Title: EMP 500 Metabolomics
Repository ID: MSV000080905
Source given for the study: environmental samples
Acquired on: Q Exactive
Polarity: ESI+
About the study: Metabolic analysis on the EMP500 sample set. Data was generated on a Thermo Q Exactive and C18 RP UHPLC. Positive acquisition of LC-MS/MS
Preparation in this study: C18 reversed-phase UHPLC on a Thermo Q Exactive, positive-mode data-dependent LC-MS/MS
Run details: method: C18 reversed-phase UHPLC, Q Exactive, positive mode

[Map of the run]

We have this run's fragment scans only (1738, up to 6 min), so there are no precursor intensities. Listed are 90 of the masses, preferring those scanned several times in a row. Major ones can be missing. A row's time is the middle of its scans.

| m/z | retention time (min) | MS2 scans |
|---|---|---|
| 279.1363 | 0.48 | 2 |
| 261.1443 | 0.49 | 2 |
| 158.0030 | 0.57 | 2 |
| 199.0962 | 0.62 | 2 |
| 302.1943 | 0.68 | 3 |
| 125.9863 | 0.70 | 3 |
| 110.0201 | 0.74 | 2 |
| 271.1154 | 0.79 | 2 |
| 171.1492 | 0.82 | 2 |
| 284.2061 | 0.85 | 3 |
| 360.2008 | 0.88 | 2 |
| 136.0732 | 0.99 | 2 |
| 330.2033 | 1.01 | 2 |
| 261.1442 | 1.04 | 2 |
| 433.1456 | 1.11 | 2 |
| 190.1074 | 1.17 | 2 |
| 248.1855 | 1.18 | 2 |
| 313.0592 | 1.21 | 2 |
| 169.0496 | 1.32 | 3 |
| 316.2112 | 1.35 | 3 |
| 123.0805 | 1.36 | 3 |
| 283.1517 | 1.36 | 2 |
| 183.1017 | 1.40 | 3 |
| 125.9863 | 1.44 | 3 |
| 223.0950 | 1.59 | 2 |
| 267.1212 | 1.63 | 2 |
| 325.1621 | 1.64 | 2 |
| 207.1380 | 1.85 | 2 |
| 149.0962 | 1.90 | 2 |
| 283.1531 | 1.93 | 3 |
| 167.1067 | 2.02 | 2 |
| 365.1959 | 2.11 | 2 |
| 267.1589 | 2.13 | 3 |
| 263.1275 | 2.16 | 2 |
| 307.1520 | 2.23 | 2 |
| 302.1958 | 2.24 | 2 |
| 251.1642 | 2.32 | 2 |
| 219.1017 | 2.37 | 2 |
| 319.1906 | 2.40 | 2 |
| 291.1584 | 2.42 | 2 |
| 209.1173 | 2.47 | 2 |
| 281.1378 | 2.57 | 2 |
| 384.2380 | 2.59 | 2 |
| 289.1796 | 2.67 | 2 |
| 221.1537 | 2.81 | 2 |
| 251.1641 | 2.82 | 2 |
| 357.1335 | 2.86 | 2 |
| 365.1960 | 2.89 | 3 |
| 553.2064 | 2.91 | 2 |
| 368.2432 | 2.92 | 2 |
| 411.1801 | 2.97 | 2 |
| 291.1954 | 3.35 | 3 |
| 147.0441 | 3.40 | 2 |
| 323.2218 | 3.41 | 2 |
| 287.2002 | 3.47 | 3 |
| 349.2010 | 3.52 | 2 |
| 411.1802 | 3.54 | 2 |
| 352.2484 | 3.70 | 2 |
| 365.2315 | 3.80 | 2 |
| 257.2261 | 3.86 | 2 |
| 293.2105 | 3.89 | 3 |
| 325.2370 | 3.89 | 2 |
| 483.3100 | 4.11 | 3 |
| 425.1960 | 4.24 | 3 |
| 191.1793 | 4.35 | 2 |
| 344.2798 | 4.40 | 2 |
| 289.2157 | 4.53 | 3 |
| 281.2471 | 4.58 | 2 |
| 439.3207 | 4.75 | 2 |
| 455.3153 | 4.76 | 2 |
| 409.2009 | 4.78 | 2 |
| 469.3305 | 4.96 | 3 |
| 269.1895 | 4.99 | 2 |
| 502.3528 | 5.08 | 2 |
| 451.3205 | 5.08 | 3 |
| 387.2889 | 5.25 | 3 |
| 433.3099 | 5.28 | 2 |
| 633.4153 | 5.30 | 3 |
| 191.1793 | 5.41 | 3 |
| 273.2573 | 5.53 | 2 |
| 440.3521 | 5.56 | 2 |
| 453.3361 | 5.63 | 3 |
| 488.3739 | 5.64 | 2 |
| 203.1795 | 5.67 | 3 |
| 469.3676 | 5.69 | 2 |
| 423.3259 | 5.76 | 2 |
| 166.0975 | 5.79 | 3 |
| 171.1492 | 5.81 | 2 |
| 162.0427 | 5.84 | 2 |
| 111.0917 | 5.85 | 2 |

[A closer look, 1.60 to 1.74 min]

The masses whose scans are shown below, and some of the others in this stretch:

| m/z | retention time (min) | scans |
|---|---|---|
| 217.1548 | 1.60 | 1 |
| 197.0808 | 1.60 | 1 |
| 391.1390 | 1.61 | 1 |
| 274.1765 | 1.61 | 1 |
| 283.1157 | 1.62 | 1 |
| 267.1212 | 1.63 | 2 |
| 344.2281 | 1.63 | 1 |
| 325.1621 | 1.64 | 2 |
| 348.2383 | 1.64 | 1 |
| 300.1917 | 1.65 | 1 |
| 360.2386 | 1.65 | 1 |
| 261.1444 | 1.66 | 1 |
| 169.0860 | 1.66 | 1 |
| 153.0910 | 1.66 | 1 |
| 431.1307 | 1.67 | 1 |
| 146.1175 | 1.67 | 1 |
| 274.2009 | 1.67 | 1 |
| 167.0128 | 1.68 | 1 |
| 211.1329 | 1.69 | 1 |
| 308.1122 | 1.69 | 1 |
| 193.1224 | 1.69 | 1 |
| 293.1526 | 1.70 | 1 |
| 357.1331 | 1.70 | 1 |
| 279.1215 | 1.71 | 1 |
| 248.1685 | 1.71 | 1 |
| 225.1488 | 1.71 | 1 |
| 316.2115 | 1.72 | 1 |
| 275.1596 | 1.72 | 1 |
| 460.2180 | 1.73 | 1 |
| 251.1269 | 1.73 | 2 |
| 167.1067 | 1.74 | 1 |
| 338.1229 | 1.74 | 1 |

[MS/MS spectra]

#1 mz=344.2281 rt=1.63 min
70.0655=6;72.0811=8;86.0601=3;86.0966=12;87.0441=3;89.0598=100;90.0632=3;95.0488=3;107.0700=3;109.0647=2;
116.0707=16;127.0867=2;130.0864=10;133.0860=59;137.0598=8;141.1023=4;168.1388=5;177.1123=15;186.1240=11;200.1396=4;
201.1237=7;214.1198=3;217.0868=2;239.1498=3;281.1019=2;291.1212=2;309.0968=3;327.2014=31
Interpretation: [M+NH4]+ of C14H30O8: heptaethylene glycol, OCCOCCOCCOCCOCCOCCOCCO. Confidence 0.92. Likely class: Organooxygen compounds.
Ranked candidates for C14H30O8 [M+NH4]+:
heptaethylene glycol, OCCOCCOCCOCCOCCOCCOCCO (0.92)
not listed (0.08)
Peaks:
89.0598: C4H9O2+ from *CCOCCO
137.0598: C8H9O2+
168.1388: C10H18NO+
177.1123: C8H17O4+ from *CCOCCOCCOCCO
327.2014: C14H31O8+

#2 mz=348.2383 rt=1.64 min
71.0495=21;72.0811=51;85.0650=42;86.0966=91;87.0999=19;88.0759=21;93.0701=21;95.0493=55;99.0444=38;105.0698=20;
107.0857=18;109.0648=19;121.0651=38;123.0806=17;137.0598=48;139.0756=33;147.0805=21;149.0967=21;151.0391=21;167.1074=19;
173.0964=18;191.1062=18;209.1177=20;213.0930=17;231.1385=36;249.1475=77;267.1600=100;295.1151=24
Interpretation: Ranked ion formulas (unconfirmed): C17H34NO6+, score 0.80. Under C17H34NO6+: peaks explained: 267.1600 C15H23O4+, 249.1475 C15H21O3+, 231.1385 C15H19O2+, 191.1062 C12H15O2+, 173.0964 C12H13O+, 167.1074 C10H15O2+, 151.0391 C8H7O3+, 149.0967 C10H13O+, 147.0805 C10H11O+, 139.0756 C8H11O2+, 137.0598 C8H9O2+, 123.0806 C8H11O+, 121.0651 C8H9O+, 109.0648 C7H9O+, 107.0857 C8H11+, 105.0698 C8H9+, 99.0444 C5H7O2+, 95.0493 C6H7O+, 93.0701 C7H9+, 85.0650 C5H9O+, 71.0495 C4H7O+.

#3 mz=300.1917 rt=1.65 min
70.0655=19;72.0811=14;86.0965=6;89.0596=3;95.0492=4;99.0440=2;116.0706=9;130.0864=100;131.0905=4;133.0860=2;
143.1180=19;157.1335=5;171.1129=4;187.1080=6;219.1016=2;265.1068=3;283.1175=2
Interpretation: Ion C14H26N3O4+, likely [M+H]+ of C14H25N3O4; structure open. Confidence 0.97.
Peaks:
70.0655: C4H8N+
72.0811: C4H10N+
86.0965: C5H12N+
116.0706: C5H10NO2+
130.0864: C6H12NO2+
143.1180: C7H15N2O+
157.1335: C8H17N2O+
171.1129: C8H15N2O2+
187.1080: C8H15N2O3+

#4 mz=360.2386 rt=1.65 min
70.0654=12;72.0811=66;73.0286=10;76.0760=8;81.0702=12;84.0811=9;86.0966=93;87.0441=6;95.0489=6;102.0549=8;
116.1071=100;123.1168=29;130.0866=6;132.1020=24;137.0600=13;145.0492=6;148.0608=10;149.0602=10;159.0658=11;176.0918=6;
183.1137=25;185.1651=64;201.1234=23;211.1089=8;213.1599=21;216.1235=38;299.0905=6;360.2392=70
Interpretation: Ion C18H34NO6+, likely [M+H]+ of C18H33NO6; structure open. A better scan would help confirm this. Confidence 0.83.
Peaks:
70.0654: C4H8N+
72.0811: C4H10N+
73.0286: C3H5O2+
76.0760: C3H10NO+
81.0702: C6H9+
84.0811: C5H10N+
86.0966: C5H12N+
87.0441: C4H7O2+
95.0489: C6H7O+
102.0549: C4H8NO2+
116.1071: C6H14NO+
130.0866: C6H12NO2+
132.1020: C6H14NO2+
137.0600: C8H9O2+
145.0492: C6H9O4+
148.0608: C5H10NO4+
149.0602: C9H9O2+
159.0658: C7H11O4+
176.0918: C7H14NO4+
216.1235: C10H18NO4+
360.2392: C18H34NO6+ precursor

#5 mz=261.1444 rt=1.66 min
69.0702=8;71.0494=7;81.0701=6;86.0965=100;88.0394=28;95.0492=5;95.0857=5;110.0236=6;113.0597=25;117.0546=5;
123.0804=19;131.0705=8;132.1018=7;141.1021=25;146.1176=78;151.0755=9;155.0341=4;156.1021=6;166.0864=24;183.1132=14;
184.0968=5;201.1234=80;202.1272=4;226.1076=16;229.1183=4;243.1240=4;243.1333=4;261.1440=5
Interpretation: Ion C11H21N2O5+, likely [M+H]+ of C11H20N2O5; structure open. Confidence 0.97. Likely class: Carboxylic acids and derivatives.
Ranked candidates for C11H20N2O5 [M+H]+:
CCC(C)C(NC(=O)C(N)CC(=O)O)C(=O)OC (0.07)
COC(=O)C(CC(C)C)NC(=O)C(N)CC(=O)O (0.04)
not listed (0.89)
Peaks:
69.0702: C5H9+
71.0494: C4H7O+
81.0701: C6H9+
86.0965: C5H12N+
88.0394: C3H6NO2+
95.0492: C6H7O+
95.0857: C7H11+
110.0236: C5H4NO2+
113.0597: C6H9O2+
117.0546: C5H9O3+
123.0804: C8H11O+
131.0705: C6H11O3+
132.1018: C6H14NO2+
141.1021: C7H13N2O+
146.1176: C7H16NO2+
151.0755: C9H11O2+
156.1021: C8H14NO2+
166.0864: C9H12NO2+
183.1132: C9H15N2O2+
184.0968: C9H14NO3+
201.1234: C9H17N2O3+
226.1076: C11H16NO4+
261.1440: C11H21N2O5+ precursor

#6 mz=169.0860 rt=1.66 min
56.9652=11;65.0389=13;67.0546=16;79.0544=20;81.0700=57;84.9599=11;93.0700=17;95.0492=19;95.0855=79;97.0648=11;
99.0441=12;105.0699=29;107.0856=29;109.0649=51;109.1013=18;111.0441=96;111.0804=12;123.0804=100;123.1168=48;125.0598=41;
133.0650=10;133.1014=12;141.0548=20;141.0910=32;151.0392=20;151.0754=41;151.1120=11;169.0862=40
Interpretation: The ion is C9H13O3+. Confidence 1.00.
Ranked candidates for C9H12O3 [M+H]+:
3-methyl-2-(3-oxobutyl)-2H-furan-5-one, CC(=O)CCC1OC(=O)C=C1C (0.18)
Epoxyoxophorone, CC1(C)CC(=O)C2OC2(C)C1=O (0.04)
2-(3-oxobutyl)cyclopentane-1,3-dione, CC(=O)CCC1C(=O)CCC1=O (0.03)
CC(=O)CCC1=C(C)COC1=O (in silico) (0.03)
not listed (0.72)
Peaks:
65.0389: C5H5+
67.0546: C5H7+
79.0544: C6H7+
81.0700: C6H9+
93.0700: C7H9+
95.0492: C6H7O+
95.0855: C7H11+
97.0648: C6H9O+
99.0441: C5H7O2+
105.0699: C8H9+
107.0856: C8H11+
109.0649: C7H9O+
111.0441: C6H7O2+
111.0804: C7H11O+
123.0804: C8H11O+
125.0598: C7H9O2+
133.0650: C9H9O+
141.0548: C7H9O3+
141.0910: C8H13O2+
151.0754: C9H11O2+
169.0862: C9H13O3+ precursor

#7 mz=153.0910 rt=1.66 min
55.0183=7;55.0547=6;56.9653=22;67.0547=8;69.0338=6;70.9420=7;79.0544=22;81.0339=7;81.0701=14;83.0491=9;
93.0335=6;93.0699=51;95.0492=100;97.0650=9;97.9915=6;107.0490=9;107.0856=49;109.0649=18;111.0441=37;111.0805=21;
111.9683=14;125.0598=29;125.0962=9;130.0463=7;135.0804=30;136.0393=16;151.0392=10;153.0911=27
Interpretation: The ion is C9H13O2+. Confidence 1.00.
Peaks:
55.0183: C3H3O+
55.0547: C4H7+
67.0547: C5H7+
69.0338: C4H5O+
79.0544: C6H7+
81.0339: C5H5O+
81.0701: C6H9+
83.0491: C5H7O+
93.0335: C6H5O+
93.0699: C7H9+
95.0492: C6H7O+
97.0650: C6H9O+
107.0490: C7H7O+
107.0856: C8H11+
109.0649: C7H9O+
111.0441: C6H7O2+
111.0805: C7H11O+
125.0598: C7H9O2+
125.0962: C8H13O+
135.0804: C9H11O+
153.0911: C9H13O2+ precursor

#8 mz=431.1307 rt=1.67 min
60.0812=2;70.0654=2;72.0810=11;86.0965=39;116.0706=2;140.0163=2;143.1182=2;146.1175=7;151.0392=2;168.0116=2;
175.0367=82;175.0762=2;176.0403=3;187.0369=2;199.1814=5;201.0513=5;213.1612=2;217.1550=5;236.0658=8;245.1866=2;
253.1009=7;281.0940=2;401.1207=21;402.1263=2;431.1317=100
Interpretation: Mass differences fit CH2O to 401.1207. Fragments with one fitting formula: 86.0965 C5H12N+, 72.0810 C4H10N+. Commonly read as 86.0965 (leucine or isoleucine immonium), though other structures fit. Ranked ion formulas (unconfirmed): C18H27N2O6S2+, score 0.24.

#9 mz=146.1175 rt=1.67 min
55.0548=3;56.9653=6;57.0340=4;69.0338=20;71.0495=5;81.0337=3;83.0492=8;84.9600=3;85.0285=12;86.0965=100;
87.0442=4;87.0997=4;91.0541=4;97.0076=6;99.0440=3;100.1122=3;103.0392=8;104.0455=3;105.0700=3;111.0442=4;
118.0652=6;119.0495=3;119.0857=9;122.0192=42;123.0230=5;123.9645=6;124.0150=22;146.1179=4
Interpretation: The ion is C7H16NO2+. Confidence 1.00.
Peaks:
69.0338: C4H5O+
71.0495: C4H7O+
83.0492: C5H7O+
86.0965: C5H12N+
87.0442: C4H7O2+
146.1179: C7H16NO2+ precursor

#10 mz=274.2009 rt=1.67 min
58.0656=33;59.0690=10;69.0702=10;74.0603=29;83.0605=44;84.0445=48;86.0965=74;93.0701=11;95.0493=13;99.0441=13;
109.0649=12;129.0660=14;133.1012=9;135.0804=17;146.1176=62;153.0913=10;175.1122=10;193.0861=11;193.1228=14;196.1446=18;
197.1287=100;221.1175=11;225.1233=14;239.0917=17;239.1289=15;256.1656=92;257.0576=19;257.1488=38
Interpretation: Fragments with one fitting formula: 99.0441 C5H7O2+, 86.0965 C5H12N+, 84.0445 C4H6NO+, 83.0605 C4H7N2+, 74.0603 C3H8NO+, 69.0702 C5H9+, 58.0656 C3H8N+. Commonly read as 86.0965 (leucine or isoleucine immonium), 84.0445 (glutamate or glutamine fragment), though other structures fit.

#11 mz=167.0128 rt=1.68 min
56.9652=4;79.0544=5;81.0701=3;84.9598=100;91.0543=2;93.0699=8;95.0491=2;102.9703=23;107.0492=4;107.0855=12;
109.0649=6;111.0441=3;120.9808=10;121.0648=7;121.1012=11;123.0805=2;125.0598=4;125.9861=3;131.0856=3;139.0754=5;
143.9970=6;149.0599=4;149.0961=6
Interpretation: Likely calcium adduct ion: CaC5H7N2O2+. A better scan would help confirm this. Confidence 0.87.

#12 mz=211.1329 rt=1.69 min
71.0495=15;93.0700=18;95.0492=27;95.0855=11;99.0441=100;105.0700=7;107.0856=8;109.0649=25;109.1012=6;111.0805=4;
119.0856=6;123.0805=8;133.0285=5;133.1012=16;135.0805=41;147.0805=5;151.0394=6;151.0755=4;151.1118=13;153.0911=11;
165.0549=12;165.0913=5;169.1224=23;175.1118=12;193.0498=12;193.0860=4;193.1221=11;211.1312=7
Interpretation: The ion is C12H19O3+. Confidence 1.00.
Peaks:
71.0495: C4H7O+
93.0700: C7H9+
95.0492: C6H7O+
95.0855: C7H11+
99.0441: C5H7O2+
105.0700: C8H9+
107.0856: C8H11+
109.0649: C7H9O+
109.1012: C8H13+
111.0805: C7H11O+
119.0856: C9H11+
123.0805: C8H11O+
135.0805: C9H11O+
147.0805: C10H11O+
151.0755: C9H11O2+
151.1118: C10H15O+
153.0911: C9H13O2+
165.0913: C10H13O2+
169.1224: C10H17O2+
175.1118: C12H15O+
193.1221: C12H17O2+
211.1312: C12H19O3+ precursor

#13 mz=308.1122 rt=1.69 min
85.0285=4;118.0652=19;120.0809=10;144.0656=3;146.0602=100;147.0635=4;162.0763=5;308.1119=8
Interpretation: The ion is C15H18NO6+. Confidence 1.00.
Peaks:
85.0285: C4H5O2+
118.0652: C8H8N+
120.0809: C8H10N+
146.0602: C9H8NO+
162.0763: C6H12NO4+
308.1119: C15H18NO6+ precursor

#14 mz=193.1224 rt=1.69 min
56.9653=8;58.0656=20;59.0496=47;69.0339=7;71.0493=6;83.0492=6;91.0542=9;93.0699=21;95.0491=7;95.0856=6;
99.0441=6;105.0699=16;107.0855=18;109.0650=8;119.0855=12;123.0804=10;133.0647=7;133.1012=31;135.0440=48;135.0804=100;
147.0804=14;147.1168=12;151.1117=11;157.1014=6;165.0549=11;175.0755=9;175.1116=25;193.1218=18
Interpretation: The ion is C12H17O2+. Confidence 1.00.
Peaks:
59.0496: C3H7O+
69.0339: C4H5O+
71.0493: C4H7O+
83.0492: C5H7O+
91.0542: C7H7+
93.0699: C7H9+
95.0491: C6H7O+
95.0856: C7H11+
99.0441: C5H7O2+
105.0699: C8H9+
107.0855: C8H11+
109.0650: C7H9O+
119.0855: C9H11+
123.0804: C8H11O+
133.0647: C9H9O+
135.0440: C8H7O2+
135.0804: C9H11O+
147.0804: C10H11O+
151.1117: C10H15O+
157.1014: C12H13+
175.1116: C12H15O+
193.1218: C12H17O2+ precursor

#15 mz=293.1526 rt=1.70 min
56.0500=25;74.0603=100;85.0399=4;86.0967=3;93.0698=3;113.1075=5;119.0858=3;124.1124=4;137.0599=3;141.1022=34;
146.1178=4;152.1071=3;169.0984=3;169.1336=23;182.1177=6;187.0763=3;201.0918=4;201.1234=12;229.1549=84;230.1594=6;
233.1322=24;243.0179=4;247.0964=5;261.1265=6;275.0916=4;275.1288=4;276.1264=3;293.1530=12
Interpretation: Ion C12H25N2O4S+, likely [M+H]+ of C12H24N2O4S; structure open. Confidence 0.76. Likely class: Carboxylic acids and derivatives.
Peaks:
56.0500: C3H6N+
74.0603: C3H8NO+
113.1075: C6H13N2+
141.1022: C7H13N2O+
146.1178: C7H16NO2+
169.1336: C9H17N2O+
182.1177: C10H16NO2+
201.1234: C9H17N2O3+
229.1549: C11H21N2O3+
233.1322: C10H21N2O2S+
261.1265: C11H21N2O3S+
293.1530: C12H25N2O4S+ precursor

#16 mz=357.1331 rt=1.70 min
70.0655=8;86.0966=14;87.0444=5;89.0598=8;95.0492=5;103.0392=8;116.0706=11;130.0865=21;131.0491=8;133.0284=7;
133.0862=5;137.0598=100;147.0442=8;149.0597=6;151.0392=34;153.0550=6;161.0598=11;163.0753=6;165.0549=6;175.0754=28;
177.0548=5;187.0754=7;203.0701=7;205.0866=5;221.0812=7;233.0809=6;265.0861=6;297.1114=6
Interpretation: Fragments with one fitting formula: 153.0550 C8H9O3+, 130.0865 C6H12NO2+, 116.0706 C5H10NO2+, 103.0392 C4H7O3+, 95.0492 C6H7O+, 89.0598 C4H9O2+, 86.0966 C5H12N+, 70.0655 C4H8N+.

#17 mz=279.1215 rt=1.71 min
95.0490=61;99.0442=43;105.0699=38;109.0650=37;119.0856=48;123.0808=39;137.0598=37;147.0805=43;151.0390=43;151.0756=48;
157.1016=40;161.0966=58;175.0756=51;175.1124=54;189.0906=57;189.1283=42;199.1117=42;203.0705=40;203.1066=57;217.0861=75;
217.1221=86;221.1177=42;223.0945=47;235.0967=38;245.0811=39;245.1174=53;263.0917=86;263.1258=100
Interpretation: Mass differences fit C5H8O4 to 147.0805. Fragments with one fitting formula: 157.1016 C12H13+, 123.0808 C8H11O+, 119.0856 C9H11+, 109.0650 C7H9O+, 105.0699 C8H9+, 99.0442 C5H7O2+.

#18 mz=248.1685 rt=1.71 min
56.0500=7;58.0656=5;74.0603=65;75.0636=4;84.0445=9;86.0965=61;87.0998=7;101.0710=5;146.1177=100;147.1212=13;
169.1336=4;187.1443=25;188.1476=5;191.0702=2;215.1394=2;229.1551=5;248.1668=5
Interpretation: Ion C11H23N2O4+, likely [M+H]+ of C11H22N2O4; structure open. Confidence 0.89. Likely class: Carboxylic acids and derivatives. What was isolated is the M+1 isotope of that ion.

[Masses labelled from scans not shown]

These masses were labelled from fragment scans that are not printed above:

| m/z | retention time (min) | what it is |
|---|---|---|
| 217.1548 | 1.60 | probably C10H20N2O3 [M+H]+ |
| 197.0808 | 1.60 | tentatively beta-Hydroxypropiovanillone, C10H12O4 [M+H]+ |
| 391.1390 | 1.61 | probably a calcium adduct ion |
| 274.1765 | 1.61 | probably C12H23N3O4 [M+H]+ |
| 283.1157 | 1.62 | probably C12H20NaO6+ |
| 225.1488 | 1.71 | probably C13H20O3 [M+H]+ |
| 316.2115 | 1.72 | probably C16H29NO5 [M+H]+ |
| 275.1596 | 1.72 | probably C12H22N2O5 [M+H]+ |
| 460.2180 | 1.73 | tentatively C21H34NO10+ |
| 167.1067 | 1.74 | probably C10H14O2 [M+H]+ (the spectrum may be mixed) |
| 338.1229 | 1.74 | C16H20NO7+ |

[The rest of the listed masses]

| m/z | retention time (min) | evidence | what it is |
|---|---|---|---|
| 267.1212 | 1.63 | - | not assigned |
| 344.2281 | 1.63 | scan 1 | heptaethylene glycol, C14H30O8 [M+NH4]+, usually a lab contaminant |
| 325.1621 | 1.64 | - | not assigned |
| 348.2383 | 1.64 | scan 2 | not assigned |
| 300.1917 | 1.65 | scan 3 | probably C14H25N3O4 [M+H]+ |
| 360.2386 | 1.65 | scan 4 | probably C18H33NO6 [M+H]+ |
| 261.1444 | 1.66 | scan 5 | probably C11H20N2O5 [M+H]+ |
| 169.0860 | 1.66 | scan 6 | C9H13O3+ |
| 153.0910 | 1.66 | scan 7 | C9H13O2+ |
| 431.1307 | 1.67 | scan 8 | not assigned |
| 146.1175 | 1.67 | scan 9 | C7H16NO2+ |
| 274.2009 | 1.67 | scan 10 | not assigned |
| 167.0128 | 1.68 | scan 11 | probably a calcium adduct ion |
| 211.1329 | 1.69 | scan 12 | C12H19O3+ |
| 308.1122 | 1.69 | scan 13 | C15H18NO6+ |
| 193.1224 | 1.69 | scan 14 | C12H17O2+ |
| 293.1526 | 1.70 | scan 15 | probably C12H24N2O4S [M+H]+ |
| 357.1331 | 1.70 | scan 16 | not assigned |
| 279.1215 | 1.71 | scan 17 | not assigned |
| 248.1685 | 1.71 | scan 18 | perhaps an isotope peak of C11H23N2O4+ |
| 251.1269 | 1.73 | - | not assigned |